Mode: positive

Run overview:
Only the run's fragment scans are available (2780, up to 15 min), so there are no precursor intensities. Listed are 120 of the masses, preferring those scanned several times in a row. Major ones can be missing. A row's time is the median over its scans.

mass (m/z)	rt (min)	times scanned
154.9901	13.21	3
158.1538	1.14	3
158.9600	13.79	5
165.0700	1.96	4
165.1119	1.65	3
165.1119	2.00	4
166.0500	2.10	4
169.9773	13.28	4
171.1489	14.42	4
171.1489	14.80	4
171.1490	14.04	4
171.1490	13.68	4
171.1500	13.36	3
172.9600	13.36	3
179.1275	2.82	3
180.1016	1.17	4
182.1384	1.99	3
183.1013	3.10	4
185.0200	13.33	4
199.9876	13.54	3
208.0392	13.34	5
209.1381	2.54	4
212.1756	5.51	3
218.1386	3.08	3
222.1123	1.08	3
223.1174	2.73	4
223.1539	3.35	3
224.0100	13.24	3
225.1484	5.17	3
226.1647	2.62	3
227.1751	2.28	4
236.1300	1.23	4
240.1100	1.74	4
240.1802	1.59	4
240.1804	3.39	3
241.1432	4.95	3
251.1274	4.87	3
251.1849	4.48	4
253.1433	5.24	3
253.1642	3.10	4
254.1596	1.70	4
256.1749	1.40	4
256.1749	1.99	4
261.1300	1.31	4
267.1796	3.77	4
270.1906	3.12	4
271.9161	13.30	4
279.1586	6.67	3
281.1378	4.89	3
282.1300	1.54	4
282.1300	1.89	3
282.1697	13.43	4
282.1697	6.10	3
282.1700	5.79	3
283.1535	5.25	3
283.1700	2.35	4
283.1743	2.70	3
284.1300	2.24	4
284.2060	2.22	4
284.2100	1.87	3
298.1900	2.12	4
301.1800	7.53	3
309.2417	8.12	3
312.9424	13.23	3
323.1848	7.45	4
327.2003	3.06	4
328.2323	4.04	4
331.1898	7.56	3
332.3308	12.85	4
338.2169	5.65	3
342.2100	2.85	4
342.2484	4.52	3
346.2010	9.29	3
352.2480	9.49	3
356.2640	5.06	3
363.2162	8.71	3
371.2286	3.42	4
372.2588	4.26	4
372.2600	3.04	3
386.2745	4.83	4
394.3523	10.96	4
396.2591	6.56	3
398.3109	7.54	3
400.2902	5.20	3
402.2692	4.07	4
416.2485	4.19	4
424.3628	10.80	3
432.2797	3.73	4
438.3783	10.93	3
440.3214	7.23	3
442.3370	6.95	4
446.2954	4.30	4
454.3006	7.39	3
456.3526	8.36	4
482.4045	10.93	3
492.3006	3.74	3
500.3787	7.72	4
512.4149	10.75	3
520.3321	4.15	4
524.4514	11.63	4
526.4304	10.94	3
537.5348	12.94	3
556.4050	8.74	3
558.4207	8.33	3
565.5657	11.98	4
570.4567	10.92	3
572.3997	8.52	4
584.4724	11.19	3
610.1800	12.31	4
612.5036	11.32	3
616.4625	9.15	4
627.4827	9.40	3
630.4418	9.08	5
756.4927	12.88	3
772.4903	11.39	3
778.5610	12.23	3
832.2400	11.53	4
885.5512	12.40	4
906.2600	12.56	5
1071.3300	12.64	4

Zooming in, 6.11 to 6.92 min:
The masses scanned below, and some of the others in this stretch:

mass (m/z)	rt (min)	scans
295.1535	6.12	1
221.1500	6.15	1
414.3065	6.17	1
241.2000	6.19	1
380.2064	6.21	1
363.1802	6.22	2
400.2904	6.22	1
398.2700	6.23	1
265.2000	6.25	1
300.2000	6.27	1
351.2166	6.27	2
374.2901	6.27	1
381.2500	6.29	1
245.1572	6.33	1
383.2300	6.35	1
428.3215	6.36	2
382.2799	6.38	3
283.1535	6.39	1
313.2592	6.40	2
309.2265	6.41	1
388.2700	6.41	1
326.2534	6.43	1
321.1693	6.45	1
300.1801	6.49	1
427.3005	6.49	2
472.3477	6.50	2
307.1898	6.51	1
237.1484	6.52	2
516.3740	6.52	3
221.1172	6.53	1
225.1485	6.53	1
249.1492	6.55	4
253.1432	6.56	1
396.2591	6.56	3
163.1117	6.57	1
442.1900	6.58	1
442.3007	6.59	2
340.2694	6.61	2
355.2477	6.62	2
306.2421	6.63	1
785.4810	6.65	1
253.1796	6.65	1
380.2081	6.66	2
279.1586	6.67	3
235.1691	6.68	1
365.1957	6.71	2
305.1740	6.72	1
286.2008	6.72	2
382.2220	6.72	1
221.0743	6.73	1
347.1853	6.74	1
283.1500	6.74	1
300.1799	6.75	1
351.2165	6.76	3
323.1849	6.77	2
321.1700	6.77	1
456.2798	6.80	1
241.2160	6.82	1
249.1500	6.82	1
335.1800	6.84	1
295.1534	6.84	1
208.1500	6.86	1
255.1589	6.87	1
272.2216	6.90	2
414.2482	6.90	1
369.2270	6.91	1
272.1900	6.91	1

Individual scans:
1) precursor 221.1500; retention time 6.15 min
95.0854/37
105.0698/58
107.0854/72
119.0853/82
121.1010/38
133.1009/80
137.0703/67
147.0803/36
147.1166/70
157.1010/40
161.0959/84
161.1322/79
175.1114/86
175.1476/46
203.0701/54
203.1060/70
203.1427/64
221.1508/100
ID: Likely formula C12H22O2 ([M+Na]+, ion C12H22NaO2+).

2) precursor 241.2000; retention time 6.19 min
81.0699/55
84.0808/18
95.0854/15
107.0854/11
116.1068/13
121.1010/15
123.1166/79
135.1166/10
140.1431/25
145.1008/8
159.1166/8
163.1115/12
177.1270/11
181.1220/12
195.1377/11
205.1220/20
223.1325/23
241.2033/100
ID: By mass alone: 123.1166 C9H15+, 116.1068 C6H14NO+, 95.0854 C7H11+, 81.0699 C6H9+. No confident formula. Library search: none.

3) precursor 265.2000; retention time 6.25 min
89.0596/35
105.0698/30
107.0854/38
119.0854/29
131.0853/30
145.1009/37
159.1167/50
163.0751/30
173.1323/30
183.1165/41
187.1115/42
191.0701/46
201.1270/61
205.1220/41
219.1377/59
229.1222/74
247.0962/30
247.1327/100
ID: Tentative composition C13H29O5+. This scan alone may not settle the call. Much of the strong signal is not assigned to this ion.

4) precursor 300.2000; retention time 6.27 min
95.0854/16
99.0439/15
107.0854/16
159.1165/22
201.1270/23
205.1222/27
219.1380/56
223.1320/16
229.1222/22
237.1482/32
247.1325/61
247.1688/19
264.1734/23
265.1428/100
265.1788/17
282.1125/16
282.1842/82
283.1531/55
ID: By mass alone: 107.0854 C8H11+, 99.0439 C5H7O2+, 95.0854 C7H11+. No confident formula. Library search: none.

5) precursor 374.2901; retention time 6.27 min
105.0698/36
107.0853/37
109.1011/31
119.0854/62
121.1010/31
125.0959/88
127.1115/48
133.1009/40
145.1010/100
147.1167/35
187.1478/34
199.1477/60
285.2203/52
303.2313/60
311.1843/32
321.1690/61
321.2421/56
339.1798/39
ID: Tentative formulas, best first: C20H40NO5+, score 0.63. Under C20H40NO5+: assigned ions: 321.2421 C20H33O3+, 303.2313 C20H31O2+, 285.2203 C20H29O+, 199.1477 C15H19+, 187.1478 C14H19+, 127.1115 C8H15O+, 125.0959 C8H13O+, 119.0854 C9H11+, 109.1011 C8H13+, 107.0853 C8H11+, 105.0698 C8H9+. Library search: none. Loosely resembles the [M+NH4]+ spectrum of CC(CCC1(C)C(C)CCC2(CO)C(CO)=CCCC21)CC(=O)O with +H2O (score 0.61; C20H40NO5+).

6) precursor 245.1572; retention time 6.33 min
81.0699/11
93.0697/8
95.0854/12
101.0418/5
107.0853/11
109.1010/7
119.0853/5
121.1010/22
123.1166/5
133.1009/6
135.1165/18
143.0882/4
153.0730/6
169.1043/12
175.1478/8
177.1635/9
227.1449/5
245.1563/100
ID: Tentative formulas, best first: C13H25O2S+, score 0.60. Under C13H25O2S+: assigned product ions: 177.1635 C13H21+, 175.1478 C13H19+, 169.1043 C10H17S+, 143.0882 C8H15S+, 135.1165 C10H15+, 123.1166 C9H15+, 119.0853 C9H11+, 109.1010 C8H13+, 107.0853 C8H11+, 101.0418 C5H9S+, 95.0854 C7H11+, 93.0697 C7H9+, 81.0699 C6H9+. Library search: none.

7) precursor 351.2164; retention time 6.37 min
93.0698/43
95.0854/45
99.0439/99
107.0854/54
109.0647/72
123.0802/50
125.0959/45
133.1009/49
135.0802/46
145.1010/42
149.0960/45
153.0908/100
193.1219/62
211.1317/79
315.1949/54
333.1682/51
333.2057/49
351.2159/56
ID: Likely formula C20H30O5 ([M+H]+, ion C20H31O5+).
Peak formulas, by exact mass:
- 351.2159: C20H31O5+ (precursor)
- 333.2057: C20H29O4+ (loss of H2O)
- 315.1949: C20H27O3+ (loss of 2 H2O)
- 211.1317: C12H19O3+
- 193.1219: C12H17O2+
- 153.0908: C9H13O2+
- 149.0960: C10H13O+
- 135.0802: C9H11O+
- 125.0959: C8H13O+
- 123.0802: C8H11O+
- 109.0647: C7H9O+
- 107.0854: C8H11+
- 99.0439: C5H7O2+
- 95.0854: C7H11+
- 93.0698: C7H9+

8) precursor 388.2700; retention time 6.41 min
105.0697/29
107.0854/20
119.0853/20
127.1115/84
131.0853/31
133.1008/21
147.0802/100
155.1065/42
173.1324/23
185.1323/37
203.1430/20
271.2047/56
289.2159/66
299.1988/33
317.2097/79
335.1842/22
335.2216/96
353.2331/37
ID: Mass differences fit H2O + NH3 to 353.2331. By mass alone: 173.1324 C13H17+, 155.1065 C9H15O2+, 131.0853 C10H11+, 127.1115 C8H15O+, 119.0853 C9H11+, 107.0854 C8H11+, 105.0697 C8H9+. Tentative formulas, best first: C20H38NO6+, score 0.12. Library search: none. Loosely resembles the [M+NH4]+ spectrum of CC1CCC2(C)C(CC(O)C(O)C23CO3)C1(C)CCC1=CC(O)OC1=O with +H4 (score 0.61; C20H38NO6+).

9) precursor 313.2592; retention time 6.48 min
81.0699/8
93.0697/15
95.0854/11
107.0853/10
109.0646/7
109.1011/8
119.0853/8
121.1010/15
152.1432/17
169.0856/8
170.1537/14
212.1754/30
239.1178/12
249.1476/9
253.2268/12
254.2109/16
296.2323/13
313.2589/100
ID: Likely formula C16H32N4O2 ([M+H]+, ion C16H33N4O2+). This scan alone may not settle the call.
Peak formulas, by exact mass:
- 313.2589: C16H33N4O2+ (precursor)
- 296.2323: C16H30N3O2+ (loss of NH3)
- 254.2109: C15H28NO2+ (loss of CH5N3)
- 253.2268: C15H29N2O+ (loss of CH4N2O)
- 212.1754: C11H22N3O+
- 170.1537: C10H20NO+
- 152.1432: C10H18N+
- 119.0853: C9H11+
- 109.1011: C8H13+
- 109.0646: C7H9O+
- 107.0853: C8H11+
- 95.0854: C7H11+
- 93.0697: C7H9+
- 81.0699: C6H9+

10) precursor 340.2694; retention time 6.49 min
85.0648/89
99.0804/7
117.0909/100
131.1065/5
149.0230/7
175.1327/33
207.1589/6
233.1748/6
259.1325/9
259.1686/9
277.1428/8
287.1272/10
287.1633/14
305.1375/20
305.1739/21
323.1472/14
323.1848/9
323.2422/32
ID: Mass differences fit NH3 to 323.2422. By mass alone: 131.1065 C7H15O2+, 117.0909 C6H13O2+, 99.0804 C6H11O+, 85.0648 C5H9O+. No confident formula. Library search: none.

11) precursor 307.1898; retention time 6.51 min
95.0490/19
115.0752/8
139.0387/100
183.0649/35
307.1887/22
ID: Tentative composition C18H27O4+.
Peak formulas, by exact mass:
- 307.1887: C18H27O4+ (precursor)
- 183.0649: C9H11O4+
- 139.0387: C7H7O3+
- 115.0752: C6H11O2+
- 95.0490: C6H7O+

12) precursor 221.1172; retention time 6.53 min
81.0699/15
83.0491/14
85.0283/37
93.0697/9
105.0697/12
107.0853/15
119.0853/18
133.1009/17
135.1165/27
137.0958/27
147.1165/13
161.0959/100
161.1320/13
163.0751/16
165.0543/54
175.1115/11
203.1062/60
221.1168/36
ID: Composition C13H17O3+; not identified further.
Peak formulas, by exact mass:
- 221.1168: C13H17O3+ (precursor)
- 203.1062: C13H15O2+ (loss of H2O)
- 175.1115: C12H15O+ (loss of CH2O2)
- 165.0543: C9H9O3+ (loss of C4H8)
- 163.0751: C10H11O2+ (loss of C3H6O)
- 161.0959: C11H13O+ (loss of C2H4O2)
- 137.0958: C9H13O+ (loss of C4H4O2)
- 135.1165: C10H15+ (loss of C3H2O3)
- 119.0853: C9H11+
- 107.0853: C8H11+
- 105.0697: C8H9+
- 93.0697: C7H9+
- 85.0283: C4H5O2+
- 83.0491: C5H7O+
- 81.0699: C6H9+

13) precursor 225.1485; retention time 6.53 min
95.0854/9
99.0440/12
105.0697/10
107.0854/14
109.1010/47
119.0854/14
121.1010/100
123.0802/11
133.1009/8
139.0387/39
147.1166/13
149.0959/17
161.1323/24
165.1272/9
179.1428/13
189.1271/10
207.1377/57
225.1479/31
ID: Likely formula C13H20O3 ([M+H]+, ion C13H21O3+).
Peak formulas, by exact mass:
- 225.1479: C13H21O3+ (precursor)
- 207.1377: C13H19O2+ (loss of H2O)
- 189.1271: C13H17O+ (loss of 2 H2O)
- 179.1428: C12H19O+ (loss of CH2O2)
- 165.1272: C11H17O+ (loss of C2H4O2)
- 161.1323: C12H17+ (loss of CH2O2 + H2O)
- 149.0959: C10H13O+ (loss of C3H8O2)
- 139.0387: C7H7O3+ (loss of C6H14)
- 123.0802: C8H11O+
- 119.0854: C9H11+
- 109.1010: C8H13+
- 107.0854: C8H11+
- 105.0697: C8H9+
- 99.0440: C5H7O2+
- 95.0854: C7H11+

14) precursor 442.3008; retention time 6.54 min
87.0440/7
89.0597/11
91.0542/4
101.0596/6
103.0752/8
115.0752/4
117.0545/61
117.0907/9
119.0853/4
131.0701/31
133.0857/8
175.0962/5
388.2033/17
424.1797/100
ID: Composition C20H44NO9+; not identified further. This scan alone may not settle the call. Much of the strong signal is not assigned to this ion.

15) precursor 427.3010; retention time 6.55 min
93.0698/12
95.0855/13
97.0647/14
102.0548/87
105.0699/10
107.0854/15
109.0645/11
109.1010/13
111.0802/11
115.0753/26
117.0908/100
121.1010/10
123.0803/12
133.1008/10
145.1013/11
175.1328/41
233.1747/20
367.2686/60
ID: By mass alone: 123.0803 C8H11O+, 117.0908 C6H13O2+, 115.0753 C6H11O2+, 111.0802 C7H11O+, 109.1010 C8H13+, 109.0645 C7H9O+, 107.0854 C8H11+, 105.0699 C8H9+, 102.0548 C4H8NO2+, 97.0647 C6H9O+, 95.0855 C7H11+, 93.0698 C7H9+. Tentative formulas, best first: C19H43N2O8+, score 0.08. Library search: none.

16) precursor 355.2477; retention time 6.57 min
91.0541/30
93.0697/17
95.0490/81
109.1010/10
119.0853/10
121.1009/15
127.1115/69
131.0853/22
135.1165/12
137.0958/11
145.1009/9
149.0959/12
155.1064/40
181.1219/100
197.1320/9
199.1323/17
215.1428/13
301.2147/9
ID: Tentative composition C20H35O5+.
Peak formulas, by exact mass:
- 301.2147: C20H29O2+ (loss of 3 H2O)
- 199.1323: C11H19O3+
- 181.1219: C11H17O2+
- 155.1064: C9H15O2+
- 149.0959: C10H13O+
- 137.0958: C9H13O+
- 135.1165: C10H15+
- 131.0853: C10H11+
- 127.1115: C8H15O+
- 119.0853: C9H11+
- 109.1010: C8H13+
- 95.0490: C6H7O+
- 93.0697: C7H9+
- 91.0541: C7H7+

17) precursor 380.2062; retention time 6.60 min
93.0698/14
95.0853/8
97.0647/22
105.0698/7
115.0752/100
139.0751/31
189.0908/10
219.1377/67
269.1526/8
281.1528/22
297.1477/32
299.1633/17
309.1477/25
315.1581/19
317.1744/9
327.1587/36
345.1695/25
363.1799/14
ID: Likely formula C20H26O6 ([M+NH4]+, ion C20H30NO6+).
Peak formulas, by exact mass:
- 363.1799: C20H27O6+ (loss of NH3)
- 345.1695: C20H25O5+ (loss of H2O + NH3)
- 327.1587: C20H23O4+ (loss of 2 H2O + NH3)
- 317.1744: C19H25O4+ (loss of CH5NO2)
- 315.1581: C19H23O4+
- 309.1477: C20H21O3+
- 299.1633: C19H23O3+
- 297.1477: C19H21O3+
- 281.1528: C19H21O2+
- 269.1526: C18H21O2+
- 219.1377: C14H19O2+
- 189.0908: C12H13O2+
- 139.0751: C8H11O2+
- 115.0752: C6H11O2+
- 105.0698: C8H9+
- 97.0647: C6H9O+
- 95.0853: C7H11+
- 93.0698: C7H9+
Chance of each structure for C20H26O6 [M+NH4]+:
- Enmein, C=C1C(=O)C23CC1CCC2C12COC(O)C1C(C)(C)C(O)CC2OC3=O, p=0.18
- CC1CC2OC(=O)C3(C)C(=O)CCC(C)(C23)C1(O)CCC1C=COC1=O, p=0.04
- none of these, p=0.78

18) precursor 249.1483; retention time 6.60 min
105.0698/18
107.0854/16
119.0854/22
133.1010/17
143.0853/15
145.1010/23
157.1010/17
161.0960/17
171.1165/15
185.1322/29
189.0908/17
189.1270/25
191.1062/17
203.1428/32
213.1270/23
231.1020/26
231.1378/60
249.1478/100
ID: Composition C15H21O3+; not identified further.
Peak formulas, by exact mass:
- 249.1478: C15H21O3+ (precursor)
- 231.1378: C15H19O2+ (loss of H2O)
- 213.1270: C15H17O+ (loss of 2 H2O)
- 203.1428: C14H19O+ (loss of CH2O2)
- 191.1062: C12H15O2+ (loss of C3H6O)
- 189.1270: C13H17O+ (loss of C2H4O2)
- 189.0908: C12H13O2+ (loss of C3H8O)
- 185.1322: C14H17+ (loss of CH2O2 + H2O)
- 171.1165: C13H15+ (loss of C2H6O3)
- 161.0960: C11H13O+ (loss of C4H8O2)
- 157.1010: C12H13+ (loss of C3H8O3)
- 143.0853: C11H11+
- 119.0854: C9H11+
- 107.0854: C8H11+
- 105.0698: C8H9+

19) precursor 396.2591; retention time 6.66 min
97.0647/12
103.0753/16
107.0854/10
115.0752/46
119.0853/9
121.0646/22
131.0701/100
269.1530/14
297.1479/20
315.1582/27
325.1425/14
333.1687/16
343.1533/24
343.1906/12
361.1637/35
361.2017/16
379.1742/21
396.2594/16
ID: By mass alone: 131.0701 C6H11O3+, 121.0646 C8H9O+, 119.0853 C9H11+, 115.0752 C6H11O2+, 107.0854 C8H11+, 103.0753 C5H11O2+, 97.0647 C6H9O+. No confident formula. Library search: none.

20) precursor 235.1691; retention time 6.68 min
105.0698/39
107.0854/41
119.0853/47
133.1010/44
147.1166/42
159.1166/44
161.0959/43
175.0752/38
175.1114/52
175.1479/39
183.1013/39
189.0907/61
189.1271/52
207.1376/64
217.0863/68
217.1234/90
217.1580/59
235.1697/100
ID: Composition C15H23O2+; not identified further.
Peak formulas, by exact mass:
- 235.1697: C15H23O2+ (precursor)
- 217.1580: C15H21O+ (loss of H2O)
- 207.1376: C13H19O2+ (loss of C2H4)
- 189.1271: C13H17O+ (loss of C2H6O)
- 175.1479: C13H19+ (loss of C2H4O2)
- 175.1114: C12H15O+ (loss of C3H8O)
- 161.0959: C11H13O+ (loss of C4H10O)
- 119.0853: C9H11+
- 107.0854: C8H11+
- 105.0698: C8H9+

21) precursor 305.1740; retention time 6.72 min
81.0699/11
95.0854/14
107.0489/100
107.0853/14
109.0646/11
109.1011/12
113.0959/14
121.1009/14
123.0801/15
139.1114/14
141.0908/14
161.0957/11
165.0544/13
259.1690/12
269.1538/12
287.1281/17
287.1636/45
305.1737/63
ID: Composition C18H25O4+; not identified further.
Peak formulas, by exact mass:
- 305.1737: C18H25O4+ (precursor)
- 287.1636: C18H23O3+ (loss of H2O)
- 269.1538: C18H21O2+ (loss of 2 H2O)
- 259.1690: C17H23O2+ (loss of CH2O2)
- 165.0544: C9H9O3+
- 161.0957: C11H13O+
- 141.0908: C8H13O2+
- 139.1114: C9H15O+
- 123.0801: C8H11O+
- 113.0959: C7H13O+
- 109.1011: C8H13+
- 109.0646: C7H9O+
- 107.0853: C8H11+
- 107.0489: C7H7O+
- 95.0854: C7H11+
- 81.0699: C6H9+

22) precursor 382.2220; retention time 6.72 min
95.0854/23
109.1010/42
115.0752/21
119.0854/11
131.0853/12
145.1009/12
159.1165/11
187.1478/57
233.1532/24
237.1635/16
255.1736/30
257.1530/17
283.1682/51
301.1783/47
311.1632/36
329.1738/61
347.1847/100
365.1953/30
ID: Likely formula C20H28O6 ([M+NH4]+, ion C20H32NO6+).
Peak formulas, by exact mass:
- 365.1953: C20H29O6+ (loss of NH3)
- 347.1847: C20H27O5+ (loss of H2O + NH3)
- 329.1738: C20H25O4+ (loss of 2 H2O + NH3)
- 311.1632: C20H23O3+
- 301.1783: C19H25O3+
- 283.1682: C19H23O2+
- 257.1530: C17H21O2+
- 255.1736: C18H23O+
- 237.1635: C18H21+
- 233.1532: C15H21O2+
- 187.1478: C14H19+
- 131.0853: C10H11+
- 119.0854: C9H11+
- 115.0752: C6H11O2+
- 109.1010: C8H13+
- 95.0854: C7H11+

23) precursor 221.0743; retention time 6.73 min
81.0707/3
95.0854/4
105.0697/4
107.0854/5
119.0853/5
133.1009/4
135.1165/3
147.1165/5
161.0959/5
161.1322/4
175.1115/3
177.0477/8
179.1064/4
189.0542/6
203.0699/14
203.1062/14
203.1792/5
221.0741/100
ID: By mass alone: 119.0853 C9H11+, 107.0854 C8H11+, 105.0697 C8H9+, 95.0854 C7H11+. No confident formula. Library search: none.

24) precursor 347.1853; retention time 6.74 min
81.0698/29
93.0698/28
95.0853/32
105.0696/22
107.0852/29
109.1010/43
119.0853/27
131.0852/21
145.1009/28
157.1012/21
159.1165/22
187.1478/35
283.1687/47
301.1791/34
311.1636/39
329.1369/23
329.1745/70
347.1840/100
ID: Composition C20H27O5+; not identified further.
Peak formulas, by exact mass:
- 347.1840: C20H27O5+ (precursor)
- 329.1745: C20H25O4+ (loss of H2O)
- 311.1636: C20H23O3+ (loss of 2 H2O)
- 301.1791: C19H25O3+ (loss of CH2O2)
- 283.1687: C19H23O2+ (loss of CH2O2 + H2O)
- 187.1478: C14H19+
- 157.1012: C12H13+
- 131.0852: C10H11+
- 119.0853: C9H11+
- 109.1010: C8H13+
- 107.0852: C8H11+
- 105.0696: C8H9+
- 95.0853: C7H11+
- 93.0698: C7H9+
- 81.0698: C6H9+

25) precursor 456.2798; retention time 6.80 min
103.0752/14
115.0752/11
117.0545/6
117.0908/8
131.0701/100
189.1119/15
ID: Likely formula C20H38O10 ([M+NH4]+, ion C20H42NO10+).
Peak formulas, by exact mass:
- 189.1119: C9H17O4+
- 131.0701: C6H11O3+
- 117.0908: C6H13O2+
- 117.0545: C5H9O3+
- 115.0752: C6H11O2+
- 103.0752: C5H11O2+

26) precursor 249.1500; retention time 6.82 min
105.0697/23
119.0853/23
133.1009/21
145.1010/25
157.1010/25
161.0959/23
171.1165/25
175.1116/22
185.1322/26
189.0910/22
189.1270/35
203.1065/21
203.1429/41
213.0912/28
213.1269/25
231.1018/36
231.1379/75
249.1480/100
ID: By mass alone: 171.1165 C13H15+, 157.1010 C12H13+, 119.0853 C9H11+, 105.0697 C8H9+. No confident formula. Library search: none.

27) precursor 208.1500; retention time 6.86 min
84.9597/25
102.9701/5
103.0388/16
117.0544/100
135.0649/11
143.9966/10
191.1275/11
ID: No confident formula. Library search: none.

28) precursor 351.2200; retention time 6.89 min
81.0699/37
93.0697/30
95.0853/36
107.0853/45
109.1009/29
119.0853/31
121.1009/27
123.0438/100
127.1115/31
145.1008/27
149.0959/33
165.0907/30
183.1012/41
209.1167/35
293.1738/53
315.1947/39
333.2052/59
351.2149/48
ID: By mass alone: 149.0959 C10H13O+, 127.1115 C8H15O+, 123.0438 C7H7O2+, 119.0853 C9H11+, 109.1009 C8H13+, 107.0853 C8H11+, 95.0853 C7H11+, 93.0697 C7H9+, 81.0699 C6H9+. No confident formula. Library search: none.

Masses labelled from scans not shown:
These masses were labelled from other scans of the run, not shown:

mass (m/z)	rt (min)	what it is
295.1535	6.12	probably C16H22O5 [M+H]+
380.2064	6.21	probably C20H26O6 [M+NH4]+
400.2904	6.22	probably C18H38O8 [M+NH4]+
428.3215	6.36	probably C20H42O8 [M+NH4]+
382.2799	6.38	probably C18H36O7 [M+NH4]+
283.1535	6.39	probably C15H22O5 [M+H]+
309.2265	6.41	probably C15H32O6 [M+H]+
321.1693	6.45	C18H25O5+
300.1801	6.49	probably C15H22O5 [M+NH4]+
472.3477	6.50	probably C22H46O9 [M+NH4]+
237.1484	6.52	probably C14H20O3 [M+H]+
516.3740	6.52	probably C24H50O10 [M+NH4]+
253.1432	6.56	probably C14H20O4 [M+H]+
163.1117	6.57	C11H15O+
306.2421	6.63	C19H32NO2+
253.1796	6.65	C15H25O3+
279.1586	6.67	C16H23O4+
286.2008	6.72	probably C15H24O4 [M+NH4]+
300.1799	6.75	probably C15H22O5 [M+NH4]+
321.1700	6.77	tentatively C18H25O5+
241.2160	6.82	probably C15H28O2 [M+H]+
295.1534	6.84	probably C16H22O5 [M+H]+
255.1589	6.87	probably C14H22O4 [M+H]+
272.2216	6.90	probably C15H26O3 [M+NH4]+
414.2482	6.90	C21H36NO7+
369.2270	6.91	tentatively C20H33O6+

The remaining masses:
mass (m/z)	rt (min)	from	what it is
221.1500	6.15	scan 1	probably C12H22O2 [M+Na]+
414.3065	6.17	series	likely a PEG-type polymer or detergent, one of a series 44.026 Da apart in neutral mass
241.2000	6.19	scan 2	unknown
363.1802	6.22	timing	probably [M+H]+ of the molecule that gives 380.2064 (C20H26O6)
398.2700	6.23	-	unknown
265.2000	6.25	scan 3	tentatively C13H29O5+ (the spectrum may be mixed)
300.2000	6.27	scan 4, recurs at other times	unknown (perhaps background, or a peak's tail)
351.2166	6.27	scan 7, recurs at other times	probably C20H30O5 [M+H]+ (perhaps background, or a peak's tail)
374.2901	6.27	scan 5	unknown
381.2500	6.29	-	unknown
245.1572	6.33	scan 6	unknown
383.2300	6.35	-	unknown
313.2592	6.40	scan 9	probably C16H32N4O2 [M+H]+
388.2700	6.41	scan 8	unknown
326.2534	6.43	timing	probably [M+NH4]+ of the molecule that gives 309.2265 (C15H32O6)
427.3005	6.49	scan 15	unknown
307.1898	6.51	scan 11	tentatively C18H27O4+
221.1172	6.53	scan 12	C13H17O3+
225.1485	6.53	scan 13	probably C13H20O3 [M+H]+
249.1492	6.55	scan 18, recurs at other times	C15H21O3+ (perhaps background, or a peak's tail)
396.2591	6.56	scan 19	unknown
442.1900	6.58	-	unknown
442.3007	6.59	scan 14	probably C20H44NO9+ (the spectrum may be mixed)
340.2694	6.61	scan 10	unknown
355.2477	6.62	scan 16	tentatively C20H35O5+
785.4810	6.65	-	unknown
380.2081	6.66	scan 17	probably C20H26O6 [M+NH4]+
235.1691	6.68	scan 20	C15H23O2+
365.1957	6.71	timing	probably [M+H]+ of the molecule that gives 382.2220 (C20H28O6)
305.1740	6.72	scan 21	C18H25O4+
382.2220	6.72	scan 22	probably C20H28O6 [M+NH4]+
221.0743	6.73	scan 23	unknown
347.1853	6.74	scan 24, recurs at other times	C20H27O5+ (perhaps background, or a peak's tail)
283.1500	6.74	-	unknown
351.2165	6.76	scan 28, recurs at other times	unknown (perhaps background, or a peak's tail)
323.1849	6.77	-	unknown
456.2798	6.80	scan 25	probably C20H38O10 [M+NH4]+
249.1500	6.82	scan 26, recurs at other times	unknown (perhaps background, or a peak's tail)
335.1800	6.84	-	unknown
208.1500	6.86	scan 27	unknown
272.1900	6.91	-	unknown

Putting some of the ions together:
- At 6.21 min, 2 masses probably come from one molecule, C20H26O6: 380.2064 [M+NH4]+ and 363.1802 [M+H]+.
- At 6.41 min, 2 masses probably come from one molecule, C15H32O6: 309.2265 [M+H]+ and 326.2534 [M+NH4]+.
- At 6.72 min, 2 masses probably come from one molecule, C20H28O6: 382.2220 [M+NH4]+ and 365.1957 [M+H]+.